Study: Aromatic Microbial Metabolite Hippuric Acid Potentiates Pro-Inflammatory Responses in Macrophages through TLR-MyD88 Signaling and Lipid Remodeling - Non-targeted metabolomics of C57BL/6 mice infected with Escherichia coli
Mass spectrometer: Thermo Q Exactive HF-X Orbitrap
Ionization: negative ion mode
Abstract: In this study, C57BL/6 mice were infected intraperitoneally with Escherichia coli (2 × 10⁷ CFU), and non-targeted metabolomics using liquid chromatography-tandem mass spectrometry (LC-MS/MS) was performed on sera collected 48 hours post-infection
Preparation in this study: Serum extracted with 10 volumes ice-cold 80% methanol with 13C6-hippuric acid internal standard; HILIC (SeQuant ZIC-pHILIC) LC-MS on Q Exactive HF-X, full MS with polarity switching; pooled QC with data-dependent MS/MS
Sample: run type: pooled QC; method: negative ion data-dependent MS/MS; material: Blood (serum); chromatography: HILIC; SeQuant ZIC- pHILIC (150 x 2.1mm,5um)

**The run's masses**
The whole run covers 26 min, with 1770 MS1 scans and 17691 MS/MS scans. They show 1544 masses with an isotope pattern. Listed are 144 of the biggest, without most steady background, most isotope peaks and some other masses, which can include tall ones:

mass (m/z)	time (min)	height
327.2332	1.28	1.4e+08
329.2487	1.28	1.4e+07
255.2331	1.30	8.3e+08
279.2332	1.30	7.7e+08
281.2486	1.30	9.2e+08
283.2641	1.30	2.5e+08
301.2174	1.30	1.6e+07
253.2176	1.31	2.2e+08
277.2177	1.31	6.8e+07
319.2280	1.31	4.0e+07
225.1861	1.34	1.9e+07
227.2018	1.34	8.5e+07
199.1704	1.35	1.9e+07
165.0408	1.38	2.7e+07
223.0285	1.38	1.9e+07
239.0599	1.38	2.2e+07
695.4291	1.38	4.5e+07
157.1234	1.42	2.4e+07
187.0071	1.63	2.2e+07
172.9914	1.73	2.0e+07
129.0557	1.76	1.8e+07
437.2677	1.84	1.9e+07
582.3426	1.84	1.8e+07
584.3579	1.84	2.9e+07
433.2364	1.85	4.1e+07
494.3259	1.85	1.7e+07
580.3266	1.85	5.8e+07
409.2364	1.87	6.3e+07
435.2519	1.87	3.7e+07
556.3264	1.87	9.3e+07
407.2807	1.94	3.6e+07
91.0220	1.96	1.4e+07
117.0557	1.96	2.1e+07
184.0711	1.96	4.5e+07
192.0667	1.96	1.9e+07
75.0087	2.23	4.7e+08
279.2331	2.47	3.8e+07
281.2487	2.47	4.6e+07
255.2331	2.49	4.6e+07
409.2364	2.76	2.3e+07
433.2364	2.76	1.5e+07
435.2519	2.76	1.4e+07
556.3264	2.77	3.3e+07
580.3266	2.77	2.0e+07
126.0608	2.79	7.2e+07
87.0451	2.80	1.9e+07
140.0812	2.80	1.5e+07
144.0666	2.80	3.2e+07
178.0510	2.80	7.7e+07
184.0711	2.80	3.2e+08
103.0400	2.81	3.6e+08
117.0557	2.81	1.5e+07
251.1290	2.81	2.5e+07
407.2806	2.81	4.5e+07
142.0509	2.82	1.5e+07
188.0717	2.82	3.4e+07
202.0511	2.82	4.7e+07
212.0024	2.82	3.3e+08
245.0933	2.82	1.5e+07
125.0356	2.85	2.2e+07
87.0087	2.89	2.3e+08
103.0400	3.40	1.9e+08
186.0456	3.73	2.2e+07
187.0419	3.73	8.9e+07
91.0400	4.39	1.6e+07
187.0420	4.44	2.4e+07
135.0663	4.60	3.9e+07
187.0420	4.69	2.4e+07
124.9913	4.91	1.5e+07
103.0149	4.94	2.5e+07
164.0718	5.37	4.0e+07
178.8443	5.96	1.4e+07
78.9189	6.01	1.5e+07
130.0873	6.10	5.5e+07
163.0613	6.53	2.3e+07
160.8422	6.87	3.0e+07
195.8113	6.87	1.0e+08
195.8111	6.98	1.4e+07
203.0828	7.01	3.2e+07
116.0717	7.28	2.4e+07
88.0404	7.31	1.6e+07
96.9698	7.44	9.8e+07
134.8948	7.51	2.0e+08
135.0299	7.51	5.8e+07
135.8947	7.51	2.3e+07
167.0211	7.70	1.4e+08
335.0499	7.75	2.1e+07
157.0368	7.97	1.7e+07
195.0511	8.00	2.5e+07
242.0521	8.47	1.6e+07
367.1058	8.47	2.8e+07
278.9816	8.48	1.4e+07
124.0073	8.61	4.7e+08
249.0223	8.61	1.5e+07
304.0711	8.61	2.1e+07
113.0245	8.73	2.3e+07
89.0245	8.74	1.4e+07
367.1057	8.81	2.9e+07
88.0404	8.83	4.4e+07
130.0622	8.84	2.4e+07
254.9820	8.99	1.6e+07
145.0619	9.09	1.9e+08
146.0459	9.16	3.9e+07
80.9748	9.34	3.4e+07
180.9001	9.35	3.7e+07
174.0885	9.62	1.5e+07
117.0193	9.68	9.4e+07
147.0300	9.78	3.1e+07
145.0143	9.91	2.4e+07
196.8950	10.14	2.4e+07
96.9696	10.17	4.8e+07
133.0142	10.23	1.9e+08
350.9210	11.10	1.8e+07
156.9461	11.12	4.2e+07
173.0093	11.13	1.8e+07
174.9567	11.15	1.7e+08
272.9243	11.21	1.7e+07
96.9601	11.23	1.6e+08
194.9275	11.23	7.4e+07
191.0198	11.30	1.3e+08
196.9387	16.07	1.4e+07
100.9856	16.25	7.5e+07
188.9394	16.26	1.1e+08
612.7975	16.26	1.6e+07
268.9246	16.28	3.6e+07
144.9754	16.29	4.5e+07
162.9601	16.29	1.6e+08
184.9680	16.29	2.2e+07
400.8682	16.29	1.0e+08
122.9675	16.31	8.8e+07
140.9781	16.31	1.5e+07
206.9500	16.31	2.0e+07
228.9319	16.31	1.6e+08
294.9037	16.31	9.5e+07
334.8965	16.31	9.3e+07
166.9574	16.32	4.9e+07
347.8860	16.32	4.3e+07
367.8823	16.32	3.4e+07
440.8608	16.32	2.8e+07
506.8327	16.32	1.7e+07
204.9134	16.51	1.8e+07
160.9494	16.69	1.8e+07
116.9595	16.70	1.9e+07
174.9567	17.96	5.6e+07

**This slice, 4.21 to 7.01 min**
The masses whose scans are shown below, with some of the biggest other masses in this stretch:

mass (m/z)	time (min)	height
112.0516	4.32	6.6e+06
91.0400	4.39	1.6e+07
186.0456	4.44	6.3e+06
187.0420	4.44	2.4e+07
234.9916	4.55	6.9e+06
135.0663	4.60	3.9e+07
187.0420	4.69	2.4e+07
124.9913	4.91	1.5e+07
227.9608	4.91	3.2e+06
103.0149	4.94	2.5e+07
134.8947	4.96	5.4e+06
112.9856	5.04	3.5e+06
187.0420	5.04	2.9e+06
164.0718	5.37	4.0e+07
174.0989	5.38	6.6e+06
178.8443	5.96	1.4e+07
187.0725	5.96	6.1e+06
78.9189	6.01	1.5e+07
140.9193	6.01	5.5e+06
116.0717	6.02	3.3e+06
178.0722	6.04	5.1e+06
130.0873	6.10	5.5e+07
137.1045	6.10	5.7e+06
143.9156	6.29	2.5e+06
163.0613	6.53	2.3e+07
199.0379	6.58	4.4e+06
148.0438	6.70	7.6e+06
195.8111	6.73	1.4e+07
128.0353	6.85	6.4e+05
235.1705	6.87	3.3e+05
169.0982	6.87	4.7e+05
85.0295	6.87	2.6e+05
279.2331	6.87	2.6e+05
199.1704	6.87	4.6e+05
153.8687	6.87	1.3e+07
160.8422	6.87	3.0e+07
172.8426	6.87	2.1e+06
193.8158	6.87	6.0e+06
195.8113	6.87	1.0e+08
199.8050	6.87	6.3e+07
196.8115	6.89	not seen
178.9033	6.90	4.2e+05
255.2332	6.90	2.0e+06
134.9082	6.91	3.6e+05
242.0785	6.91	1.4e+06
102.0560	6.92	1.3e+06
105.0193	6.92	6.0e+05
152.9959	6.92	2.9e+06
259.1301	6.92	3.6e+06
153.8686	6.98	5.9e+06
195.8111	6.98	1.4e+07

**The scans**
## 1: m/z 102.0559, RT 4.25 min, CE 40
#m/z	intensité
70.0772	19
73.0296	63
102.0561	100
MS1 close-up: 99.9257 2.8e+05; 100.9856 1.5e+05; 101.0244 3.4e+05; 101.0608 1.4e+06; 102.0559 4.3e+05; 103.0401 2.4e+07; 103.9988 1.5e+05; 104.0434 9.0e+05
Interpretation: C4H8NO2-; most likely C4H9NO2 as [M-H]-. No structure assigned. This scan alone may not settle the call. Confidence 0.91.
Annotated peaks:
m/z 73.0296 C3H5O2- loss of CH3N
m/z 102.0561 C4H8NO2- (precursor)

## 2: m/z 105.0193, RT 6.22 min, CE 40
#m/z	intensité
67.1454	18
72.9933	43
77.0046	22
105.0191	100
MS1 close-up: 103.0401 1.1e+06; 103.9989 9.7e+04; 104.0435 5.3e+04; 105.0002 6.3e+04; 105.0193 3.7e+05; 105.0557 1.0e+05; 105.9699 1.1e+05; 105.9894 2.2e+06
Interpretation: Composition C3H5O4-; not identified further. This scan alone may not settle the call. Confidence 0.98.
Annotated peaks:
m/z 72.9933 C2HO3- loss of CH4O
m/z 105.0191 C3H5O4- (precursor)

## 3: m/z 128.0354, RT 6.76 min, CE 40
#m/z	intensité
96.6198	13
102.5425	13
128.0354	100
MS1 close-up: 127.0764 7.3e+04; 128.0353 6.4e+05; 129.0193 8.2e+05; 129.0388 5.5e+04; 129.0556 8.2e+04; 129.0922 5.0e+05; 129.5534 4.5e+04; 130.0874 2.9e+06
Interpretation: Composition C5H6NO3-; not identified further. May be an in-source fragment.

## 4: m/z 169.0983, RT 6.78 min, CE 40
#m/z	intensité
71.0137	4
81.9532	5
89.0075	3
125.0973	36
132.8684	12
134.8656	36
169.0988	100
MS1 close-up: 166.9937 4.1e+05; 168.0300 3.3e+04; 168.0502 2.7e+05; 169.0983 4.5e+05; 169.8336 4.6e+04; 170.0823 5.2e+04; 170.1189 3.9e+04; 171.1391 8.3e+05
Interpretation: Best ion formula, uncertain: C8H13N2O2-. This scan alone may not settle the call.

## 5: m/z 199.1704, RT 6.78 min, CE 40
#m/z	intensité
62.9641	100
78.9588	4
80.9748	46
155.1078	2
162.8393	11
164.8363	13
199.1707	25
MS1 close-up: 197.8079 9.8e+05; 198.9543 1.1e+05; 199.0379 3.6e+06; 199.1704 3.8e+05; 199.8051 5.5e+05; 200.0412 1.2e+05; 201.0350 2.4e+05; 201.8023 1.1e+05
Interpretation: C12H23O2-; most likely C12H24O2 as [M-H]-. No structure assigned. Much of the strong signal is not assigned to this ion. The spectrum may be mixed.

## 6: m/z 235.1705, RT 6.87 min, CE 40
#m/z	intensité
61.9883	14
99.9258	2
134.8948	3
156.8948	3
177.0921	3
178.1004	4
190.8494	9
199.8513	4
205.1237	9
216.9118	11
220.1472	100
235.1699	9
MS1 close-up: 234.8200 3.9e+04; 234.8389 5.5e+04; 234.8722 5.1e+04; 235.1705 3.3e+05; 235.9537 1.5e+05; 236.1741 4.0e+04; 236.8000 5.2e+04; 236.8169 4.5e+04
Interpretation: Tentative formulas, best first: C15H23O2-, score 0.85.

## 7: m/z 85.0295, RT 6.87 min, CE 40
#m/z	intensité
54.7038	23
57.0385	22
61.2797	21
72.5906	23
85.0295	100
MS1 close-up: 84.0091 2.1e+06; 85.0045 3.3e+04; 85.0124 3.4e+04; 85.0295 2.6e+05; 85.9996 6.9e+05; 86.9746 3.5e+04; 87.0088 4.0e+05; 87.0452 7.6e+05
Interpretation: Composition C4H5O2-; not identified further. This scan alone may not settle the call.

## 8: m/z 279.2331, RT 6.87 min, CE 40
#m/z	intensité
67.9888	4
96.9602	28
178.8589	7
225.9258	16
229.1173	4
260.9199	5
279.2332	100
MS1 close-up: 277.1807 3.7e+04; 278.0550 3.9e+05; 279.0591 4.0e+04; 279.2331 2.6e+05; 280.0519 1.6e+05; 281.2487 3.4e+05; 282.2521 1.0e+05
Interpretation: Best ion formula, uncertain: C18H31O2-.

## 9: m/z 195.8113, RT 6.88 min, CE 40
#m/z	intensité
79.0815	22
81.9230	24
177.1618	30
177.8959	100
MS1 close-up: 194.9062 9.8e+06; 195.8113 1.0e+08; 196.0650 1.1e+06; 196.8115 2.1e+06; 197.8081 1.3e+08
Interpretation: Likely inorganic or metal-containing ion. This scan alone may not settle the call. Confidence 0.78.

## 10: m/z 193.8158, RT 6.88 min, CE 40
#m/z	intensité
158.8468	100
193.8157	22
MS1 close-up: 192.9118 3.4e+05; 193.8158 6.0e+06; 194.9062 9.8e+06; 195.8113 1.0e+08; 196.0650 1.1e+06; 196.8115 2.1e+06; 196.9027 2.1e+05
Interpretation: Likely inorganic or metal-containing ion. Confidence 0.65.

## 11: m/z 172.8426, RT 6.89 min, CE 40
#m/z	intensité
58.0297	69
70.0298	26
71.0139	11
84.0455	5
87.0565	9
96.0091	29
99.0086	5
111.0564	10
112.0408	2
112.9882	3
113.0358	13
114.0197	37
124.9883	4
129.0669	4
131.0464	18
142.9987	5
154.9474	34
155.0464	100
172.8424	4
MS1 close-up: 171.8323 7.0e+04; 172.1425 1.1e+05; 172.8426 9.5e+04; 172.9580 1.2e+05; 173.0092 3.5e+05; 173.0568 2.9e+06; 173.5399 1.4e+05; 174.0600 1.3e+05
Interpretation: No annotation. The spectrum may be mixed.

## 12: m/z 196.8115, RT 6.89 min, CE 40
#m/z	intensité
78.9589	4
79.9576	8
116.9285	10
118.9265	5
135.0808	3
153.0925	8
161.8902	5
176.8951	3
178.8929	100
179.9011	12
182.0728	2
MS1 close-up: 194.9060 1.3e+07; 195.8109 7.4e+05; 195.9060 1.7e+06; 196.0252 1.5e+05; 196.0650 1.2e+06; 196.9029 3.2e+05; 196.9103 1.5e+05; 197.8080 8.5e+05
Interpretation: Likely inorganic or metal-containing ion. Confidence 0.65.

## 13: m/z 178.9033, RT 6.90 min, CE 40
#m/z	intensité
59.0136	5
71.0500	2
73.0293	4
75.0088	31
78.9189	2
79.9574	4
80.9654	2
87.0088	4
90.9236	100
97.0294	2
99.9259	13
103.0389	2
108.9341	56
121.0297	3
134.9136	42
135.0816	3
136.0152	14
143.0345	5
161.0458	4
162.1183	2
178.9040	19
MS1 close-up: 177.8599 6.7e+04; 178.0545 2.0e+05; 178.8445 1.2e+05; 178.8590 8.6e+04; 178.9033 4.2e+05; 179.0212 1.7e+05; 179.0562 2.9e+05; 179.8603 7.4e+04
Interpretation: Likely inorganic or metal-containing ion. Confidence 0.80. The spectrum may be mixed.

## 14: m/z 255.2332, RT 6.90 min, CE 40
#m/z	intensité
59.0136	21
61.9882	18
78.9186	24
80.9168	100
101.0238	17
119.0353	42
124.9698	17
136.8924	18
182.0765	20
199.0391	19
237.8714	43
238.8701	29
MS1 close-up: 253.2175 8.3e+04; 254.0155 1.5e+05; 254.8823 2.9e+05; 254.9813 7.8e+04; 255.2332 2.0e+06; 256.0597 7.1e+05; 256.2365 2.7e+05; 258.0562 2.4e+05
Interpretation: Best ion formula, uncertain: C16H31O2-. Much of the strong signal is not assigned to this ion.

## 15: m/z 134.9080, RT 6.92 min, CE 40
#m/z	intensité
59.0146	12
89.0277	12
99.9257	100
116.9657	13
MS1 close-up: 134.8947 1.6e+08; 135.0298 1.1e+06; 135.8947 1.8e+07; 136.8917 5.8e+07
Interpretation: Likely inorganic or metal-containing ion. Confidence 0.65. The spectrum may be mixed.

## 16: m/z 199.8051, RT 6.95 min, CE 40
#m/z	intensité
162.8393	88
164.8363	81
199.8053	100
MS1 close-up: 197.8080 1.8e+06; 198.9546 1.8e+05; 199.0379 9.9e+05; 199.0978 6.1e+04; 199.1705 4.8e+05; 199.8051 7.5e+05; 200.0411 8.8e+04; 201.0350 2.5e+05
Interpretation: Likely inorganic or metal-containing ion. This scan alone may not settle the call. Confidence 0.78.

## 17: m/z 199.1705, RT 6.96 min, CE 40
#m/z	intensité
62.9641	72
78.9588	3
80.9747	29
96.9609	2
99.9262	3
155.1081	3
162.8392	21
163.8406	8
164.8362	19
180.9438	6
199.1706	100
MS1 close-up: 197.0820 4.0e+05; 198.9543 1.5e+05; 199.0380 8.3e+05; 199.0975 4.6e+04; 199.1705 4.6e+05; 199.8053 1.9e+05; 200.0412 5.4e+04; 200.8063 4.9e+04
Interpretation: C12H23O2-; most likely C12H24O2 as [M-H]-. No structure assigned. The spectrum may be mixed.

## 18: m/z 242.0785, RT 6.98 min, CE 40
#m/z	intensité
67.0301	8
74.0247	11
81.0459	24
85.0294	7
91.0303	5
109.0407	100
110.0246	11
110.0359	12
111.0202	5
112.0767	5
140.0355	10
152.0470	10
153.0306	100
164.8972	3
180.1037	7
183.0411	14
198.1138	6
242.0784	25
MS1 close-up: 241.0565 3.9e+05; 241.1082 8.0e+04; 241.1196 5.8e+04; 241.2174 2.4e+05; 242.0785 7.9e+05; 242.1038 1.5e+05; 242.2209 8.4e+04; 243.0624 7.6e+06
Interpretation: Tentatively NCC1OC(c2c[nH]c(=O)[nH]c2=O)C(O)C1O (C9H13N3O5, [M-H]-). Confidence 0.54.
Candidates for C9H13N3O5 [M-H]-, with the chance of each:
NCC1OC(c2c[nH]c(=O)[nH]c2=O)C(O)C1O (54%)
O=c1[nH]cc(C2NC(CO)C(O)C2O)c(=O)[nH]1 (8%)
CC(=O)NCC(O)C(O)c1cc(=O)[nH][nH]c1=O (3%)
something else (35%)
Annotated peaks:
m/z 67.0301 C3H3N2-
m/z 74.0247 C2H4NO2-
m/z 81.0459 C4H5N2-
m/z 85.0294 C4H5O2-
m/z 91.0303 C5H3N2-
m/z 109.0407 C5H5N2O-
m/z 110.0246 C5H4NO2-
m/z 110.0359 C4H4N3O-
m/z 111.0202 C4H3N2O2-
m/z 112.0767 C6H10NO-
m/z 140.0355 C6H6NO3-
m/z 152.0470 C6H6N3O2- loss of C3H6O3
m/z 153.0306 C6H5N2O3- loss of C3H7NO2
m/z 183.0411 C7H7N2O4- loss of C2H5NO
m/z 242.0784 C9H12N3O5- (precursor)

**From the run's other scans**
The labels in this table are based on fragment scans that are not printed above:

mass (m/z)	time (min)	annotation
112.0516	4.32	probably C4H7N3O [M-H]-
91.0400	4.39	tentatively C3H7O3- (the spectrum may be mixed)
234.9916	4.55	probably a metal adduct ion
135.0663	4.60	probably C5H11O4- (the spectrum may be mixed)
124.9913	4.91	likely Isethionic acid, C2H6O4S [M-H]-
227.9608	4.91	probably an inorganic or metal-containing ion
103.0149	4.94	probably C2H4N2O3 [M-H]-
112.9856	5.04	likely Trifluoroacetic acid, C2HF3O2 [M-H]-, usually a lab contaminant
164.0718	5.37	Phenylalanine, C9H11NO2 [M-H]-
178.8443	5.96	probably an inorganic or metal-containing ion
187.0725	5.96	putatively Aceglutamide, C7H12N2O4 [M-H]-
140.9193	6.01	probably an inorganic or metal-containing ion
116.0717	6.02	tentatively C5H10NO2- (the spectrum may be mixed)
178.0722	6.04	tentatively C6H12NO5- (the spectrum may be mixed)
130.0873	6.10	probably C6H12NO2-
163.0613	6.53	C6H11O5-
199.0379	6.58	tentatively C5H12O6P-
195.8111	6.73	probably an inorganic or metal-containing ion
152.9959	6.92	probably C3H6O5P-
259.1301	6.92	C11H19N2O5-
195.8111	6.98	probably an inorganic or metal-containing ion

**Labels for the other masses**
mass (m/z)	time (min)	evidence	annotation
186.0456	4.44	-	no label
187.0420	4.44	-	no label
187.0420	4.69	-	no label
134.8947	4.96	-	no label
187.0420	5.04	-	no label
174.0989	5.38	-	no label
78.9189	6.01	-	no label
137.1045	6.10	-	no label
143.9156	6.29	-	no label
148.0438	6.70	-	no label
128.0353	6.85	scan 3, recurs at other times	probably C5H6NO3- (perhaps background, or a peak's tail)
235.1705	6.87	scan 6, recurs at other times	no label (perhaps background, or a peak's tail)
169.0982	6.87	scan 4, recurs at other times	tentatively C8H13N2O2- (perhaps background, or a peak's tail)
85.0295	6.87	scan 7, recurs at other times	probably C4H5O2- (perhaps background, or a peak's tail)
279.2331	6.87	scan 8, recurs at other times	tentatively C18H31O2- (perhaps background, or a peak's tail)
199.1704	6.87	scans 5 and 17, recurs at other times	probably C12H24O2 [M-H]- (the spectrum may be mixed) (perhaps background, or a peak's tail)
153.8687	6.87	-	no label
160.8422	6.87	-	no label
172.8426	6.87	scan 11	no label
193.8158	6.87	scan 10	probably an inorganic or metal-containing ion
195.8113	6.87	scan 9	probably an inorganic or metal-containing ion
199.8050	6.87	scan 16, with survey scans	probably an isotope peak of 197.8081
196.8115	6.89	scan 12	probably an inorganic or metal-containing ion (not in the survey scan, so doubtful)
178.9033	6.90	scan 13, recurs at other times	probably an inorganic or metal-containing ion (perhaps background, or a peak's tail)
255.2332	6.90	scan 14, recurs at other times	tentatively C16H31O2- (the spectrum may be mixed) (perhaps background, or a peak's tail)
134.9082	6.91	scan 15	probably an inorganic or metal-containing ion
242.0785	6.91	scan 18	tentatively NCC1OC(c2c[nH]c(=O)[nH]c2=O)C(O)C1O, C9H13N3O5 [M-H]-
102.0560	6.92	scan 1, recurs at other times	probably C4H9NO2 [M-H]- (perhaps background, or a peak's tail)
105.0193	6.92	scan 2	probably C3H5O4-
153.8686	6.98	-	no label